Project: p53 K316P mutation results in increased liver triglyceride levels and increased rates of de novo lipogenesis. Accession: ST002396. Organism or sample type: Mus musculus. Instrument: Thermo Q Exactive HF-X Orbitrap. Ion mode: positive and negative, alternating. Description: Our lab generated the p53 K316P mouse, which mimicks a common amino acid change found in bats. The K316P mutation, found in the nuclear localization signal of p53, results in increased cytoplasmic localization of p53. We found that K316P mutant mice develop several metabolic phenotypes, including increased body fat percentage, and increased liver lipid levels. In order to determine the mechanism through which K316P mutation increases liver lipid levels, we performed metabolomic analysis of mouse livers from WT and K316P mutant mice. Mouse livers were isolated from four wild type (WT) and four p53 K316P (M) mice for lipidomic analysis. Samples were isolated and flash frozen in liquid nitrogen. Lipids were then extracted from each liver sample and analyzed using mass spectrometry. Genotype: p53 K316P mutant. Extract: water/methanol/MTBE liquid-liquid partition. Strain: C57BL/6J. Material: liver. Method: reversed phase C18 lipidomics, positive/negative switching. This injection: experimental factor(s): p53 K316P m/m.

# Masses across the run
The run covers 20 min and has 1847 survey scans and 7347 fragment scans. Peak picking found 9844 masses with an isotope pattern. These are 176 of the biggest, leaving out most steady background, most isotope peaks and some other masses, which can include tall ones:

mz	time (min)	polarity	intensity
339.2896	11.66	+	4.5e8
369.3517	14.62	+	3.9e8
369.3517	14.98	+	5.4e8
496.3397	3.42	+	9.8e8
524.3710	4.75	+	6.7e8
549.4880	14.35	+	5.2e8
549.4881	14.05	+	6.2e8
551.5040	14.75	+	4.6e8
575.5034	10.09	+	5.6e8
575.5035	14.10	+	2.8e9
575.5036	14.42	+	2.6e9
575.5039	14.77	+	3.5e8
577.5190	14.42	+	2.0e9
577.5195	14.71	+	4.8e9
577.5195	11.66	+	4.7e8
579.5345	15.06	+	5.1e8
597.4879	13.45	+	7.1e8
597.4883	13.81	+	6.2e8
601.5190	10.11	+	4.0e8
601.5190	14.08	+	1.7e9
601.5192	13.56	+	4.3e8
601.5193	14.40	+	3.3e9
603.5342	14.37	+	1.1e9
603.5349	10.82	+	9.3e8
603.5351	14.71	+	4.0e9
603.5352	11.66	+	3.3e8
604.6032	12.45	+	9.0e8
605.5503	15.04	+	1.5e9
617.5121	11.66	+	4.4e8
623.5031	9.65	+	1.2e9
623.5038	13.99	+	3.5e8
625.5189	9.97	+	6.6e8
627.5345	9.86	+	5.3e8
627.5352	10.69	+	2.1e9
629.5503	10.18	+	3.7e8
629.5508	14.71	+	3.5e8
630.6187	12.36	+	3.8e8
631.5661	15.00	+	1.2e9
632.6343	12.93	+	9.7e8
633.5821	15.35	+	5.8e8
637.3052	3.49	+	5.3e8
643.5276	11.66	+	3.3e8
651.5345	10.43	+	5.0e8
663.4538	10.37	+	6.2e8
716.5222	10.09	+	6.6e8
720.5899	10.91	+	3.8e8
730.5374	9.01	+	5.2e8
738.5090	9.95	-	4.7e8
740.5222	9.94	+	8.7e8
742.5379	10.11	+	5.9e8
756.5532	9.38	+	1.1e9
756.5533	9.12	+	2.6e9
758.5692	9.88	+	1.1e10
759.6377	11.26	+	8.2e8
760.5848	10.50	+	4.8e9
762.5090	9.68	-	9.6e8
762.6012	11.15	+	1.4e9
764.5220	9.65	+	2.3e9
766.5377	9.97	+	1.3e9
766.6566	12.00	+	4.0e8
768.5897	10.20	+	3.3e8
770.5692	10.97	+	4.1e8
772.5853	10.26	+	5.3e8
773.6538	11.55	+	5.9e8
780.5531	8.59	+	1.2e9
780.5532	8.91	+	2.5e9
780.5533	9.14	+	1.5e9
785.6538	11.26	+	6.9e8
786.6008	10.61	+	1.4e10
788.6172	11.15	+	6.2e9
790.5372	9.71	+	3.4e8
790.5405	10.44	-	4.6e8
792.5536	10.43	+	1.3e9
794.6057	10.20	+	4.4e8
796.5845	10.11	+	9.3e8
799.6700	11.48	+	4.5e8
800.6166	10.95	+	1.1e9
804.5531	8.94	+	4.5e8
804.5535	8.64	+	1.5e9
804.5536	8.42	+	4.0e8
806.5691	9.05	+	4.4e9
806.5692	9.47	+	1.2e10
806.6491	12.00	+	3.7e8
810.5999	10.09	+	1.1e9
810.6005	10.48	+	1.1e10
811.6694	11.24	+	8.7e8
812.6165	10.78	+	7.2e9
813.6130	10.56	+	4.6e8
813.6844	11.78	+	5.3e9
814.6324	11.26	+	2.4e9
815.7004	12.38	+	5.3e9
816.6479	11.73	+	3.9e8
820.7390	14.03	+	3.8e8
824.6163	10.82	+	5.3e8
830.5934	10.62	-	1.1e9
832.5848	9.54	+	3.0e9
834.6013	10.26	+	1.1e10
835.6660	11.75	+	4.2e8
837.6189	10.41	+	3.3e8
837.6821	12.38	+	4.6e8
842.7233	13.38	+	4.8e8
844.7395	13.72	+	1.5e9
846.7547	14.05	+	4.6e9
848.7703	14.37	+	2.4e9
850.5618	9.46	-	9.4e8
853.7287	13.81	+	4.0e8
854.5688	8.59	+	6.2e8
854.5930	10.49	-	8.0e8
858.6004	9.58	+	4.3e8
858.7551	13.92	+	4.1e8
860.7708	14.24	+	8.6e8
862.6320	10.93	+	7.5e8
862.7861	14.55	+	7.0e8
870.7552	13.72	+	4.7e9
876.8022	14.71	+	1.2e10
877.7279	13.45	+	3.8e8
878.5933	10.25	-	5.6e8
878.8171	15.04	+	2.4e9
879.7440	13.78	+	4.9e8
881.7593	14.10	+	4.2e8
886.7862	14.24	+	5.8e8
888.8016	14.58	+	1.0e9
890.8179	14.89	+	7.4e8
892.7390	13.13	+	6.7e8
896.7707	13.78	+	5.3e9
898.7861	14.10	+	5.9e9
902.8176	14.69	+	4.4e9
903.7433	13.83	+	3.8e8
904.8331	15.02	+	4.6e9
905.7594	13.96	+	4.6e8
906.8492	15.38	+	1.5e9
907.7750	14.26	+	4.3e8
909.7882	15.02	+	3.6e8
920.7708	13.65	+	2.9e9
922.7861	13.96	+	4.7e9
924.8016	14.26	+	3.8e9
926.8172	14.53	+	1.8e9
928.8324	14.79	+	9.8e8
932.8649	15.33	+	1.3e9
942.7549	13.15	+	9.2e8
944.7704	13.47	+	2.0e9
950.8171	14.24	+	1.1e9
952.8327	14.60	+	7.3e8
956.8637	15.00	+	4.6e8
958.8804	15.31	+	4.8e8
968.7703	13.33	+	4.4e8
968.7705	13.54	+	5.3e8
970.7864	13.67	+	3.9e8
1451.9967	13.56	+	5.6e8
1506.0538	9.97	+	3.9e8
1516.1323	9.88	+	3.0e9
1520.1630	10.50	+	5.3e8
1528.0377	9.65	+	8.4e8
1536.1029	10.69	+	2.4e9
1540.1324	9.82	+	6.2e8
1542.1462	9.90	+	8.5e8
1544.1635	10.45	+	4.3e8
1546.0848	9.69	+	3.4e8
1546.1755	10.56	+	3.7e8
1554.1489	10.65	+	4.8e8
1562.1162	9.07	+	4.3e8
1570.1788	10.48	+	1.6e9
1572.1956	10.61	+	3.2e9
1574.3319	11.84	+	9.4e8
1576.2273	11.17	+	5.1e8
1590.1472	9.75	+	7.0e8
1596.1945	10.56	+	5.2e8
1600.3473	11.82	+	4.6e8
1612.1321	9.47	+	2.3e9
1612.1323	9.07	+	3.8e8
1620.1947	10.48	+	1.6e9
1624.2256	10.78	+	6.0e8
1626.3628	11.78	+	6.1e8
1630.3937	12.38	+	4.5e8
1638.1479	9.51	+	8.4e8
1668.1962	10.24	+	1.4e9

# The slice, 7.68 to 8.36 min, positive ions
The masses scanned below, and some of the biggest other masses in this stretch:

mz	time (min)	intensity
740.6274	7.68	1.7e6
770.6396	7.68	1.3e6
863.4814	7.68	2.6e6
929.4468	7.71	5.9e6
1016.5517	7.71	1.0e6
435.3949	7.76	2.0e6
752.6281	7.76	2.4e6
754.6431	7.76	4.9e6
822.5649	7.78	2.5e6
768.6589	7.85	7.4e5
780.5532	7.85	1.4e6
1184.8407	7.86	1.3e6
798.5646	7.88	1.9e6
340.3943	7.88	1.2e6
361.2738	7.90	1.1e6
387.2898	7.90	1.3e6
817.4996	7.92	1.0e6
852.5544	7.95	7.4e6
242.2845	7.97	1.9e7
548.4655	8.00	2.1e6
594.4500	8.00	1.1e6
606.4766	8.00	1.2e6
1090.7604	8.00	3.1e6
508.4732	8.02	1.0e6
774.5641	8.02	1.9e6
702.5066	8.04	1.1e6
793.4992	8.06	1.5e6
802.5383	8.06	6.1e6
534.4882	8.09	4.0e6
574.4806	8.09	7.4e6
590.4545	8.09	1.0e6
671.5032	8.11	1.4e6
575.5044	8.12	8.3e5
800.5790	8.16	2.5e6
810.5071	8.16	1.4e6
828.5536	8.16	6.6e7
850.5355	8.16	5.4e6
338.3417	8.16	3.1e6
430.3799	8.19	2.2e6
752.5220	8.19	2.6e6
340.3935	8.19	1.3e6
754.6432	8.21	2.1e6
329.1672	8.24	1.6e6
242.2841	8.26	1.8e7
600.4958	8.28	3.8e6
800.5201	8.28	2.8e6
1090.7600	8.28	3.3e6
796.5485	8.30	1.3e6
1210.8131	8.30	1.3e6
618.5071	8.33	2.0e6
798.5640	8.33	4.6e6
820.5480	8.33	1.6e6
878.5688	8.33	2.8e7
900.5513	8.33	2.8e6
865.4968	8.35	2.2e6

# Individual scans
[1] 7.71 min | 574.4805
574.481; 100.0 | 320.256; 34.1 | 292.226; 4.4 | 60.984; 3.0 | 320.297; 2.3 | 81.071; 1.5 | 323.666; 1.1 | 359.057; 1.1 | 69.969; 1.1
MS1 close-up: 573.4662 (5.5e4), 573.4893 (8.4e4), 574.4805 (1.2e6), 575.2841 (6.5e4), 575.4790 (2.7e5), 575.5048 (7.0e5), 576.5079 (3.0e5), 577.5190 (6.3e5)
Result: Ranked ion formulas (unconfirmed): C34H65NNaO4+, score 0.17. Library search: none.

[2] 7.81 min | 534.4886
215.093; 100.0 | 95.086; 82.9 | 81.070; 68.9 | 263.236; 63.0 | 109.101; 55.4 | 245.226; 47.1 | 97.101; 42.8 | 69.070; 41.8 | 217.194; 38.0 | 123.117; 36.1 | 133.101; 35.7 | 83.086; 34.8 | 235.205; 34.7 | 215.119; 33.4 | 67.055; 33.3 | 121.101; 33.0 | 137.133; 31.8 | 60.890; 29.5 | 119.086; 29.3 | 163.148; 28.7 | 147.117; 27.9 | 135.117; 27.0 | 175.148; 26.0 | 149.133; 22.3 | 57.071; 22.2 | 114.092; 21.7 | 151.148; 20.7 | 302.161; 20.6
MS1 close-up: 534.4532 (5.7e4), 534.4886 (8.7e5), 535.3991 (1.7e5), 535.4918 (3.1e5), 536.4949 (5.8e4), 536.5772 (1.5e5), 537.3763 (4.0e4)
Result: Fragments with one fitting formula: 149.133 C11H17+, 147.117 C11H15+, 137.133 C10H17+, 135.117 C10H15+, 133.101 C10H13+, 121.101 C9H13+, 119.086 C9H11+, 114.092 C6H12NO+, 109.101 C8H13+, 97.101 C7H13+, 95.086 C7H11+, 83.086 C6H11+, 81.070 C6H9+, 69.070 C5H9+, 67.055 C5H7+, 57.071 C4H9+. No formula scored well. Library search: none.

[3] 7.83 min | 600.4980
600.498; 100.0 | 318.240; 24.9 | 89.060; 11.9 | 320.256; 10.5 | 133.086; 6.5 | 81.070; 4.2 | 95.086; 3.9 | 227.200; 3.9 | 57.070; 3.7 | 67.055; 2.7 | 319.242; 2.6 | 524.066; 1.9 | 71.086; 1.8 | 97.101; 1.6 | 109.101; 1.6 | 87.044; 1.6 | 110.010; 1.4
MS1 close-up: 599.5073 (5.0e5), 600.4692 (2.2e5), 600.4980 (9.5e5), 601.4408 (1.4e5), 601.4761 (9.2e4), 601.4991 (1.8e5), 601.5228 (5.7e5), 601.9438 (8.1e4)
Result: Fragments with one fitting formula: 109.101 C8H13+, 97.101 C7H13+, 95.086 C7H11+, 89.060 C4H9O2+, 87.044 C4H7O2+, 81.070 C6H9+, 71.086 C5H11+, 67.055 C5H7+, 57.070 C4H9+. No formula scored well. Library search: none.

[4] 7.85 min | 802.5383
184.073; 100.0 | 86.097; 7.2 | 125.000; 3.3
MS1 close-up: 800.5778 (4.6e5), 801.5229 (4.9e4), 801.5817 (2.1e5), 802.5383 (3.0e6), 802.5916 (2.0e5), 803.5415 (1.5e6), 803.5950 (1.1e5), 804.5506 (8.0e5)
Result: Likely formula C46H76NO8P ([M+H]+, ion C46H77NO8P+). Likely class: Glycerophospholipids.
Peaks:
  m/z 184.073 C5H15NO4P+
  m/z 86.097 C5H12N+

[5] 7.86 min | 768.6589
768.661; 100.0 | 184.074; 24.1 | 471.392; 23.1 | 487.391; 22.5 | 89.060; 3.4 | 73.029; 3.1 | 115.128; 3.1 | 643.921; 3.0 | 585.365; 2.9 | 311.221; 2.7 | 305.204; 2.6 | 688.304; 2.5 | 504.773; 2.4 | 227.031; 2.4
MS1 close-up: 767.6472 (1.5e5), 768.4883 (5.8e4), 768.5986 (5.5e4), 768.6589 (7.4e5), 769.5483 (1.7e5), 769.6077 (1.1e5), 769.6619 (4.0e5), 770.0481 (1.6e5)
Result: Fragments with one fitting formula: 89.060 C4H9O2+, 73.029 C3H5O2+. No formula scored well. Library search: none.

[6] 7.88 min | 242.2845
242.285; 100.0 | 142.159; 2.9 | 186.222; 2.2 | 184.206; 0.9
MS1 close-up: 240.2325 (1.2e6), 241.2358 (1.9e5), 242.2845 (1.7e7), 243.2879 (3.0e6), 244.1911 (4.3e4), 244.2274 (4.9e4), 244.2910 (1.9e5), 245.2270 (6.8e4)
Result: [M]+ of C16H36N; probably Tetrabutylammonium, CCCC[N+](CCCC)(CCCC)CCCC or a near isomer. Likely class: Organonitrogen compounds.
Peaks:
  m/z 242.285 precursor
  m/z 186.222 C12H28N+
  m/z 184.206 C12H26N+
  m/z 142.159 C9H20N+
Structure candidates for C16H36N [M]+, most likely first:
  Tetrabutylammonium, CCCC[N+](CCCC)(CCCC)CCCC 0.48
  none of these 0.52

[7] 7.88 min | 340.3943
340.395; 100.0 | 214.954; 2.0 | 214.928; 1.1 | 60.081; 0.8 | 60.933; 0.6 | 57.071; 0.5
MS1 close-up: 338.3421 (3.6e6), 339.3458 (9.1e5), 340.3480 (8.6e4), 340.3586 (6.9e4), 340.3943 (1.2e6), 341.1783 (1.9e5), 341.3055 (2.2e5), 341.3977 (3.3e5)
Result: Best ion formula, uncertain: C23H50N+. A better scan would help confirm this.

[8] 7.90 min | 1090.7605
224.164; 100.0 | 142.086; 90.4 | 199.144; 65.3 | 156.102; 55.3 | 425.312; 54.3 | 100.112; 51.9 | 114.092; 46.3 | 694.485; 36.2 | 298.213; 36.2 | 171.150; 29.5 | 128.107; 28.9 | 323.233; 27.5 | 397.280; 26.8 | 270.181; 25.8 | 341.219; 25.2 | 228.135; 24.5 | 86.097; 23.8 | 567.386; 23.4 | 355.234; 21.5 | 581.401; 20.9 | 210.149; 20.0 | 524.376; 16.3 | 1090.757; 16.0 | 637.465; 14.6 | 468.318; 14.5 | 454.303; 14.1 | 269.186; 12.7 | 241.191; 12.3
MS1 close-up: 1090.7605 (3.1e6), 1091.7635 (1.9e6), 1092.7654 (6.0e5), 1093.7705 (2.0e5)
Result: Likely formula C55H99N11O11 ([M+H]+, ion C55H100N11O11+).
Peaks:
  m/z 1090.757 precursor
  m/z 298.213 C15H28N3O3+
  m/z 270.181 C11H22N6O2+•
  m/z 269.186 C14H25N2O3+
  m/z 241.191 C13H25N2O2+
  m/z 228.135 C10H18N3O3+
  m/z 224.164 C11H20N4O+•
  m/z 210.149 C12H20NO2+
  m/z 199.144 C10H19N2O2+
  m/z 171.150 C9H19N2O+
  m/z 156.102 C8H14NO2+
  m/z 142.086 C7H12NO2+
  m/z 128.107 C7H14NO+
  m/z 114.092 C6H12NO+
  m/z 100.112 C6H14N+
  m/z 86.097 C5H12N+
Structure candidates for C55H99N11O11 [M+H]+, most likely first:
  CCC1NC(=O)CN(C)C(=O)C(C(C)C)N(C)C(=O)C(CC(C)C)N(C)C(=O)C(CC(C)C)N(C)C(=O)C(C)NC(=O)C(C)NC(=O)C(CC(C)C)N(C)C(=O)C(C(C)C)NC(=O)C(CC(C)C)N(C)C(=O)CN(C)C1=O 0.17
  none of these 0.83

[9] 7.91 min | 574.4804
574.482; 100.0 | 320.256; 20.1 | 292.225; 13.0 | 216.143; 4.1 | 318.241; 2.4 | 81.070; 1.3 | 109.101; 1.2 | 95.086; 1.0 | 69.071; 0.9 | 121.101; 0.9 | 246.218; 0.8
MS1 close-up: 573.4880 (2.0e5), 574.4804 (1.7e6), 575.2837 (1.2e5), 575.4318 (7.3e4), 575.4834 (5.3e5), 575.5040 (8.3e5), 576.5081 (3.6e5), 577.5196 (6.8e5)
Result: Fragments with one fitting formula: 109.101 C8H13+, 95.086 C7H11+, 81.070 C6H9+. Ranked ion formulas (unconfirmed): C34H65NNaO4+, score 0.10. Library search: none.

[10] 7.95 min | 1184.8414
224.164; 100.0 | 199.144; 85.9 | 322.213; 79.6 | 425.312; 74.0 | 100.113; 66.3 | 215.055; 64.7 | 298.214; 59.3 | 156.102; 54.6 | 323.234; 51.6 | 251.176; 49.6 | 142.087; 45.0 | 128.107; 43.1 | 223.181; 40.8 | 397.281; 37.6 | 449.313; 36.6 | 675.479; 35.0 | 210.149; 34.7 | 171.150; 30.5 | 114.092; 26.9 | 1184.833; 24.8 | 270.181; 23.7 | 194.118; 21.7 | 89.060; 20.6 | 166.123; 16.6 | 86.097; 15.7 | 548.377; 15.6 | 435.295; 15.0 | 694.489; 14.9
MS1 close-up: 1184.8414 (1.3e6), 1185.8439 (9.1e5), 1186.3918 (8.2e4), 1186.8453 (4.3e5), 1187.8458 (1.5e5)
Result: [M+H]+ of C62H109N11O11; a weak lead is CC=CCC(C)C=C1C(=O)NC(CC)C(=O)N(C)CC(=O)N(C)C(CC(C)C)C(=O)NC(C(C)C)C(=O)N(C)C(CC(C)C)C(=O)NC(C)C(=O)NC(C)C(=O)N(C)C(CC(C)C)C(=O)N(C)C(CC(C)C)C(=O)N(C)C(C(C)C)C(=O)N1C or something close to it.
Peaks:
  m/z 1184.833 precursor
  m/z 323.234 C18H31N2O3+
  m/z 322.213 C17H28N3O3+
  m/z 298.214 C15H28N3O3+
  m/z 270.181 C13H24N3O3+
  m/z 251.176 C14H23N2O2+
  m/z 223.181 C13H23N2O+
  m/z 210.149 C12H20NO2+
  m/z 199.144 C10H19N2O2+
  m/z 194.118 C11H16NO2+
  m/z 171.150 C9H19N2O+
  m/z 166.123 C10H16NO+
  m/z 156.102 C8H14NO2+
  m/z 142.087 C7H12NO2+
  m/z 128.107 C7H14NO+
  m/z 114.092 C6H12NO+
  m/z 100.113 C6H14N+
  m/z 86.097 C5H12N+
Structure candidates, most likely first:
  CC=CCC(C)C=C1C(=O)NC(CC)C(=O)N(C)CC(=O)N(C)C(CC(C)C)C(=O)NC(C(C)C)C(=O)N(C)C(CC(C)C)C(=O)NC(C)C(=O)NC(C)C(=O)N(C)C(CC(C)C)C(=O)N(C)C(CC(C)C)C(=O)N(C)C(C(C)C)C(=O)N1C as [M+H]+ 0.21
  CC=CCC(C)C1CC(C)C2C(=O)N(C)C1C(=O)NC(CC)C(=O)N(C)CC(=O)N(C)C(CC(C)C)C(=O)NC(C(C)C)C(=O)N(C)C(CC(C)C)C(=O)NC(C)C(=O)NC(C)C(=O)N(C)C(CC(C)C)C(=O)N(C)C(CC(C)C)C(=O)N2C as [M+H]+ 0.05
  Isocyclosporin A, CC=CCC(C)C1OC(=O)C(C(C)C)N(C)C(=O)C(CC(C)C)N(C)C(=O)C(CC(C)C)N(C)C(=O)C(C)NC(=O)C(C)NC(=O)C(CC(C)C)N(C)C(=O)C(C(C)C)NC(=O)C(CC(C)C)N(C)C(=O)CN(C)C(=O)C(CC)NC(=O)C1NC as [M+H-H2O]+ 0.03
  none of these 0.71

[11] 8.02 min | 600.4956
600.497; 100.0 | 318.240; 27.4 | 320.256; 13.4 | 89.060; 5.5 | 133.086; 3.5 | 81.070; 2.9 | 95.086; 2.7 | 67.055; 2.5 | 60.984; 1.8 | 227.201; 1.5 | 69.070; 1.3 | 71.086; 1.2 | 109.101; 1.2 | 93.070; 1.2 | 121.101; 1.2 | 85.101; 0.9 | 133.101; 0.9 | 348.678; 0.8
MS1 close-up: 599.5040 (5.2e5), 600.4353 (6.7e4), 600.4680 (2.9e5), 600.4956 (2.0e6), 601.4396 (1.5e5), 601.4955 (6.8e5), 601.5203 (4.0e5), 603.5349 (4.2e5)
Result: Fragments with one fitting formula: 95.086 C7H11+, 89.060 C4H9O2+, 81.070 C6H9+, 67.055 C5H7+. No formula scored well. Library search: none.

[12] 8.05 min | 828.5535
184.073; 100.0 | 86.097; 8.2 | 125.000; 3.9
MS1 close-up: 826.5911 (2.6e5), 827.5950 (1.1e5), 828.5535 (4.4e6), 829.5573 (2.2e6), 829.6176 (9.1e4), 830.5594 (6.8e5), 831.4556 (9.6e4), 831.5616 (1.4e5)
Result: Probably PC 40:9, C48H78NO8P, as [M+H]+.
Peaks:
  m/z 184.073 C5H15NO4P+
  m/z 86.097 C5H12N+

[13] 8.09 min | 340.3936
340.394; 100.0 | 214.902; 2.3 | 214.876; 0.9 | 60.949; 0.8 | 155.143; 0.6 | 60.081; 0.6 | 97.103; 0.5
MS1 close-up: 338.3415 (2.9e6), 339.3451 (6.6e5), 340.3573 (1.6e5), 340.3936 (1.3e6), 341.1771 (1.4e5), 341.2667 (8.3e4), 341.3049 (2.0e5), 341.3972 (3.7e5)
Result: The ion is C23H50N+. A better scan would help confirm this.

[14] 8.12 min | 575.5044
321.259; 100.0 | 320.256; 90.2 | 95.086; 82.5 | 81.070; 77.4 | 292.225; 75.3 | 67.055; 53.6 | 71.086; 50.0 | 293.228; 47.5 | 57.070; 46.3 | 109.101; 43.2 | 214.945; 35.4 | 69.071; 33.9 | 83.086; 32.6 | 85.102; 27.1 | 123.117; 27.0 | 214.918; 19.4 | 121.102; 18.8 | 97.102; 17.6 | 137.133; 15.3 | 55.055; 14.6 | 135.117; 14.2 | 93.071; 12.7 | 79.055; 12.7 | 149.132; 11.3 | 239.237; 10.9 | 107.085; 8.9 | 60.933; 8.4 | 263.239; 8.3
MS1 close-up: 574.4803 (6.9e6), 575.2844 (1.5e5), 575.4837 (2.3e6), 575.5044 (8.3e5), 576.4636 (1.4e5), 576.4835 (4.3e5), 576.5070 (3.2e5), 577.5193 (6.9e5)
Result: Best ion formula, uncertain: C37H67O4+. The call may need more than this one scan. The spectrum may be mixed.
Peaks:
  m/z 293.228 C22H29+
  m/z 263.239 C18H31O+
  m/z 239.237 C16H31O+
  m/z 149.132 C11H17+
  m/z 137.133 C10H17+
  m/z 135.117 C10H15+
  m/z 123.117 C9H15+
  m/z 121.102 C9H13+
  m/z 109.101 C8H13+
  m/z 107.085 C8H11+
  m/z 97.102 C7H13+
  m/z 95.086 C7H11+
  m/z 93.071 C7H9+
  m/z 85.102 C6H13+
  m/z 83.086 C6H11+
  m/z 81.070 C6H9+
  m/z 79.055 C6H7+
  m/z 71.086 C5H11+
  m/z 69.071 C5H9+
  m/z 67.055 C5H7+
  m/z 57.070 C4H9+
  m/z 55.055 C4H7+

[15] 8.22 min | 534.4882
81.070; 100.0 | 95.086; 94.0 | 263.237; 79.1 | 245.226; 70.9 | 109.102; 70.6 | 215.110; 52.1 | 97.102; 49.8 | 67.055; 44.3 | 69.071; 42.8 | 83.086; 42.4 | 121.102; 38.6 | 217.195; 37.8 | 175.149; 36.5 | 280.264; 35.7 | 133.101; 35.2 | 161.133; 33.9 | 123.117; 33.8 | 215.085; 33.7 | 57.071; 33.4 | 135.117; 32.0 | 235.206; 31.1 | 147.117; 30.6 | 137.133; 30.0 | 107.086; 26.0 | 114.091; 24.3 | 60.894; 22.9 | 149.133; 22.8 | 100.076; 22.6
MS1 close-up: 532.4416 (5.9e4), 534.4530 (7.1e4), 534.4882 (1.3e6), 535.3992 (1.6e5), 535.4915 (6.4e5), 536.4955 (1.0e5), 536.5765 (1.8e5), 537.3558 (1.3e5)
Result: Ranked ion formulas (unconfirmed): C34H64NO3+, score 0.85. Under C34H64NO3+: assigned ions: 280.264 C18H34NO+, 263.237 C18H31O+, 235.206 C16H27O+, 217.195 C16H25+, 175.149 C13H19+, 161.133 C12H17+, 149.133 C11H17+, 147.117 C11H15+, 137.133 C10H17+, 135.117 C10H15+, 133.101 C10H13+, 123.117 C9H15+, 121.102 C9H13+, 114.091 C6H12NO+, 109.102 C8H13+, 107.086 C8H11+, 100.076 C5H10NO+, 97.102 C7H13+, 95.086 C7H11+, 83.086 C6H11+, 81.070 C6H9+, 69.071 C5H9+, 67.055 C5H7+, 57.071 C4H9+. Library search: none.

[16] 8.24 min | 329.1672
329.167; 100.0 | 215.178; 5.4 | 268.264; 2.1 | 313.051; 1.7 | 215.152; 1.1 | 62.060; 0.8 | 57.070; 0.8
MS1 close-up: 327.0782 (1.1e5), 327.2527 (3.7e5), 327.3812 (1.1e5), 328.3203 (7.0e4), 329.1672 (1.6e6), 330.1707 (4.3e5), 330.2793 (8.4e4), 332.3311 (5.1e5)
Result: Fragments with one fitting formula: 62.060 C2H8NO+, 57.070 C4H9+. No formula scored well. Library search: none.

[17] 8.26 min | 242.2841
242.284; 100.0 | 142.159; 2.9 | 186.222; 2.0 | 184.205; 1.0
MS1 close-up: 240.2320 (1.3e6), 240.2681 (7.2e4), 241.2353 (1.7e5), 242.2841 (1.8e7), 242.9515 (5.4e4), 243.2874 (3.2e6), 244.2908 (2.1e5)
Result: [M]+ of C16H36N; probably Tetrabutylammonium, CCCC[N+](CCCC)(CCCC)CCCC or a near isomer. Likely class: Organonitrogen compounds.
Peaks:
  m/z 242.284 precursor
  m/z 186.222 C12H28N+
  m/z 142.159 C9H20N+
Structure candidates for C16H36N [M]+, most likely first:
  Tetrabutylammonium, CCCC[N+](CCCC)(CCCC)CCCC 0.48
  none of these 0.52

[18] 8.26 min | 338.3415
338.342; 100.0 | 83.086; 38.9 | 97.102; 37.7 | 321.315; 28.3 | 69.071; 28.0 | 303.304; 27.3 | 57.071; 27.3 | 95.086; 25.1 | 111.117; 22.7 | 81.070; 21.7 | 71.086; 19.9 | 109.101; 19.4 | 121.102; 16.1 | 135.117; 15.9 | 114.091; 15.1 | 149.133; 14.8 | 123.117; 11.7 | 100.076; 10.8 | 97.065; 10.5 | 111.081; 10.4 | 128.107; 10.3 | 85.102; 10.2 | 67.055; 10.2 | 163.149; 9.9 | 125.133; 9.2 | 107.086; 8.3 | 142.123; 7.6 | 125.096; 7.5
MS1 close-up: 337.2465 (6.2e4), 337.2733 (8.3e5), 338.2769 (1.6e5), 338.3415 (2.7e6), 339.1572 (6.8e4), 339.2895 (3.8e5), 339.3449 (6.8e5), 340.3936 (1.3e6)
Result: Likely formula C22H43NO ([M+H]+, ion C22H44NO+). Likely class: Fatty Acyls.
Peaks:
  m/z 338.342 precursor
  m/z 163.149 C12H19+
  m/z 149.133 C11H17+
  m/z 142.123 C8H16NO+
  m/z 135.117 C10H15+
  m/z 128.107 C7H14NO+
  m/z 125.133 C9H17+
  m/z 125.096 C8H13O+
  m/z 123.117 C9H15+
  m/z 121.102 C9H13+
  m/z 114.091 C6H12NO+
  m/z 111.117 C8H15+
  m/z 111.081 C7H11O+
  m/z 109.101 C8H13+
  m/z 107.086 C8H11+
  m/z 100.076 C5H10NO+
  m/z 97.102 C7H13+
  m/z 97.065 C6H9O+
  m/z 95.086 C7H11+
  m/z 85.102 C6H13+
  m/z 83.086 C6H11+
  m/z 81.070 C6H9+
  m/z 71.086 C5H11+
  m/z 69.071 C5H9+
  m/z 67.055 C5H7+
  m/z 57.071 C4H9+

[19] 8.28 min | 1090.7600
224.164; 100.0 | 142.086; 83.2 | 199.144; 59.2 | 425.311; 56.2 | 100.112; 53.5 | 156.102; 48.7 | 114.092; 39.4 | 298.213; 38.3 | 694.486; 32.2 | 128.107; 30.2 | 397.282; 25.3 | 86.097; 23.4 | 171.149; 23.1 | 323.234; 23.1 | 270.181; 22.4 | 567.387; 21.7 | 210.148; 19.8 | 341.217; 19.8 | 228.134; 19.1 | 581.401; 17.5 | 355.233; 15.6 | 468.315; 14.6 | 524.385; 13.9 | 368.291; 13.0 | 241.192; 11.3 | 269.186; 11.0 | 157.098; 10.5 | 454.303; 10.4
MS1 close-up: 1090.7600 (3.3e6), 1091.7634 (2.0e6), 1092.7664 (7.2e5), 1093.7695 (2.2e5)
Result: Likely formula C55H99N11O11 ([M+H]+, ion C55H100N11O11+).
Peaks:
  m/z 368.291 C20H38N3O3+
  m/z 323.234 C18H31N2O3+
  m/z 298.213 C15H28N3O3+
  m/z 270.181 C11H22N6O2+•
  m/z 241.192 C13H25N2O2+
  m/z 228.134 C10H18N3O3+
  m/z 224.164 C11H20N4O+•
  m/z 210.148 C10H18N4O+•
  m/z 199.144 C10H19N2O2+
  m/z 171.149 C9H19N2O+
  m/z 157.098 C7H13N2O2+
  m/z 156.102 C8H14NO2+
  m/z 142.086 C7H12NO2+
  m/z 128.107 C7H14NO+
  m/z 114.092 C6H12NO+
  m/z 100.112 C6H14N+
  m/z 86.097 C5H12N+
Structure candidates for C55H99N11O11 [M+H]+, most likely first:
  CCC1NC(=O)CN(C)C(=O)C(C(C)C)N(C)C(=O)C(CC(C)C)N(C)C(=O)C(CC(C)C)N(C)C(=O)C(C)NC(=O)C(C)NC(=O)C(CC(C)C)N(C)C(=O)C(C(C)C)NC(=O)C(CC(C)C)N(C)C(=O)CN(C)C1=O 0.17
  none of these 0.83

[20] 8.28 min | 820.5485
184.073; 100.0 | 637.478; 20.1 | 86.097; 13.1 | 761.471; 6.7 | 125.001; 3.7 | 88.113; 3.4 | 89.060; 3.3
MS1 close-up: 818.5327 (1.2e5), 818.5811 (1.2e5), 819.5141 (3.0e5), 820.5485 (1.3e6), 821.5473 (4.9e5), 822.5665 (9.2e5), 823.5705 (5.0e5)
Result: Probably PC 38:7;O, C46H78NO9P, as [M+H]+.
Peaks:
  m/z 637.478 C41H66O3P+
  m/z 184.073 C5H15NO4P+
  m/z 86.097 C5H12N+

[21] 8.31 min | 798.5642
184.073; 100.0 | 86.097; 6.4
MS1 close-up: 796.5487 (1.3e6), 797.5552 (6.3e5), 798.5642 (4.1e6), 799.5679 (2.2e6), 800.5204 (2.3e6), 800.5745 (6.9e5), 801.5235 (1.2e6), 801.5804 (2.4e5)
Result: [M+H]+ of PC 36:4;O, C44H80NO9P.
Peaks:
  m/z 184.073 C5H15NO4P+
  m/z 86.097 C5H12N+

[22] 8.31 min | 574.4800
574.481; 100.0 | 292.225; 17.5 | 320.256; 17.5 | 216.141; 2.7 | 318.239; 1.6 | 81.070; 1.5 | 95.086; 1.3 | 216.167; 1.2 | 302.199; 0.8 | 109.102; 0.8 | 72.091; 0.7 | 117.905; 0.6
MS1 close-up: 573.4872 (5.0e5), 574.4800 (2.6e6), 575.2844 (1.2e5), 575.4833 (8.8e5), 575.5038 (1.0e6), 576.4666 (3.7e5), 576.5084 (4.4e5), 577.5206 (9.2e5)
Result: Fragments with one fitting formula: 95.086 C7H11+, 81.070 C6H9+. Ranked ion formulas (unconfirmed): C31H64N3O6+, score 0.49. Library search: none.

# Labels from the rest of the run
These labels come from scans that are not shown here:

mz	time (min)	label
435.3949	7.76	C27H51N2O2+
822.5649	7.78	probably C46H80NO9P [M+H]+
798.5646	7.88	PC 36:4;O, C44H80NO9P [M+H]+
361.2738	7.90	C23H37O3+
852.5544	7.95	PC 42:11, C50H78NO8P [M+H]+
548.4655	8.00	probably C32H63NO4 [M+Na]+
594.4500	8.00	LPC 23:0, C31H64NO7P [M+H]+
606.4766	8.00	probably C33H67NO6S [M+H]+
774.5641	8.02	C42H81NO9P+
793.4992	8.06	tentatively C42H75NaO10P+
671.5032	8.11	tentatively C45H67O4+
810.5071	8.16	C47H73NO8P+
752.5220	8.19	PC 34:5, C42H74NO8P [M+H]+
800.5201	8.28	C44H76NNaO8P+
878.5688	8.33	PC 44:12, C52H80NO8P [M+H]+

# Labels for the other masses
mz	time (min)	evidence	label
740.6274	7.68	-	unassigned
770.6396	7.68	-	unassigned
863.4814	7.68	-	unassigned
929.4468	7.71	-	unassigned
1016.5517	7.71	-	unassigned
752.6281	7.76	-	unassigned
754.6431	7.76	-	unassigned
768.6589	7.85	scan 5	unassigned
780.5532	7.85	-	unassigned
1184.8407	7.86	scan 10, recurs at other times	tentatively CC=CCC(C)C=C1C(=O)NC(CC)C(=O)N(C)CC(=O)N(C)C(CC(C)C)C(=O)NC(C(C)C)C(=O)N(C)C(CC(C)C)C(=O)NC(C)C(=O)NC(C)C(=O)N(C)C(CC(C)C)C(=O)N(C)C(CC(C)C)C(=O)N(C)C(C(C)C)C(=O)N1C or an isomer, C62H109N11O11 [M+H]+ (perhaps background, or a peak's tail)
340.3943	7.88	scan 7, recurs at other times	tentatively C23H50N+ (perhaps background, or a peak's tail)
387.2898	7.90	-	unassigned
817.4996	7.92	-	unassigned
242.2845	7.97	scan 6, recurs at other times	likely Tetrabutylammonium or an isomer, C16H36N [M]+, usually a lab contaminant (perhaps background, or a peak's tail)
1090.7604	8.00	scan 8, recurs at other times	probably C55H99N11O11 [M+H]+ (perhaps background, or a peak's tail)
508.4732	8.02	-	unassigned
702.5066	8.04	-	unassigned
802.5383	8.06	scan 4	probably C46H76NO8P [M+H]+
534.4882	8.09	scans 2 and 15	unassigned
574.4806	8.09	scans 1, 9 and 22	unassigned
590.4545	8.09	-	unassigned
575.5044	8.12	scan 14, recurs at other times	tentatively C37H67O4+ (the spectrum may be mixed) (perhaps background, or a peak's tail)
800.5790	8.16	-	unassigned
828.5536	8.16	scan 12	likely PC 40:9, C48H78NO8P [M+H]+
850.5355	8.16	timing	probably [M+Na]+ of the molecule that gives 828.5536 (likely PC 40:9)
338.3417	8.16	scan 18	probably C22H43NO [M+H]+
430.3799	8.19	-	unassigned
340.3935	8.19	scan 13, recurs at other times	probably C23H50N+ (perhaps background, or a peak's tail)
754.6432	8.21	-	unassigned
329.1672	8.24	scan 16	unassigned
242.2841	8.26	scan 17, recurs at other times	likely Tetrabutylammonium or an isomer, C16H36N [M]+, usually a lab contaminant (perhaps background, or a peak's tail)
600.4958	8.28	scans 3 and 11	unassigned
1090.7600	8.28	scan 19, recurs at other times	probably C55H99N11O11 [M+H]+ (perhaps background, or a peak's tail)
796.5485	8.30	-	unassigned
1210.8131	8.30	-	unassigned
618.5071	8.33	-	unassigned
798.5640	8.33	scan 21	PC 36:4;O, C44H80NO9P [M+H]+
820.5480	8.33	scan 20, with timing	likely PC 38:7;O, C46H78NO9P [M+H]+, though it may just be [M+Na]+ of the molecule that gives 798.5640 (PC 36:4;O)
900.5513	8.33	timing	probably [M+Na]+ of the molecule that gives 878.5688 (PC 44:12)
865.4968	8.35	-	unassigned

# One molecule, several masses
- At 8.16 min, 2 masses probably come from one molecule, likely PC 40:9 (C48H78NO8P): 828.5536 [M+H]+ and 850.5355 [M+Na]+.
- At 8.33 min, 2 masses probably come from one molecule, PC 44:12 (C52H80NO8P): 878.5688 [M+H]+ and 900.5513 [M+Na]+.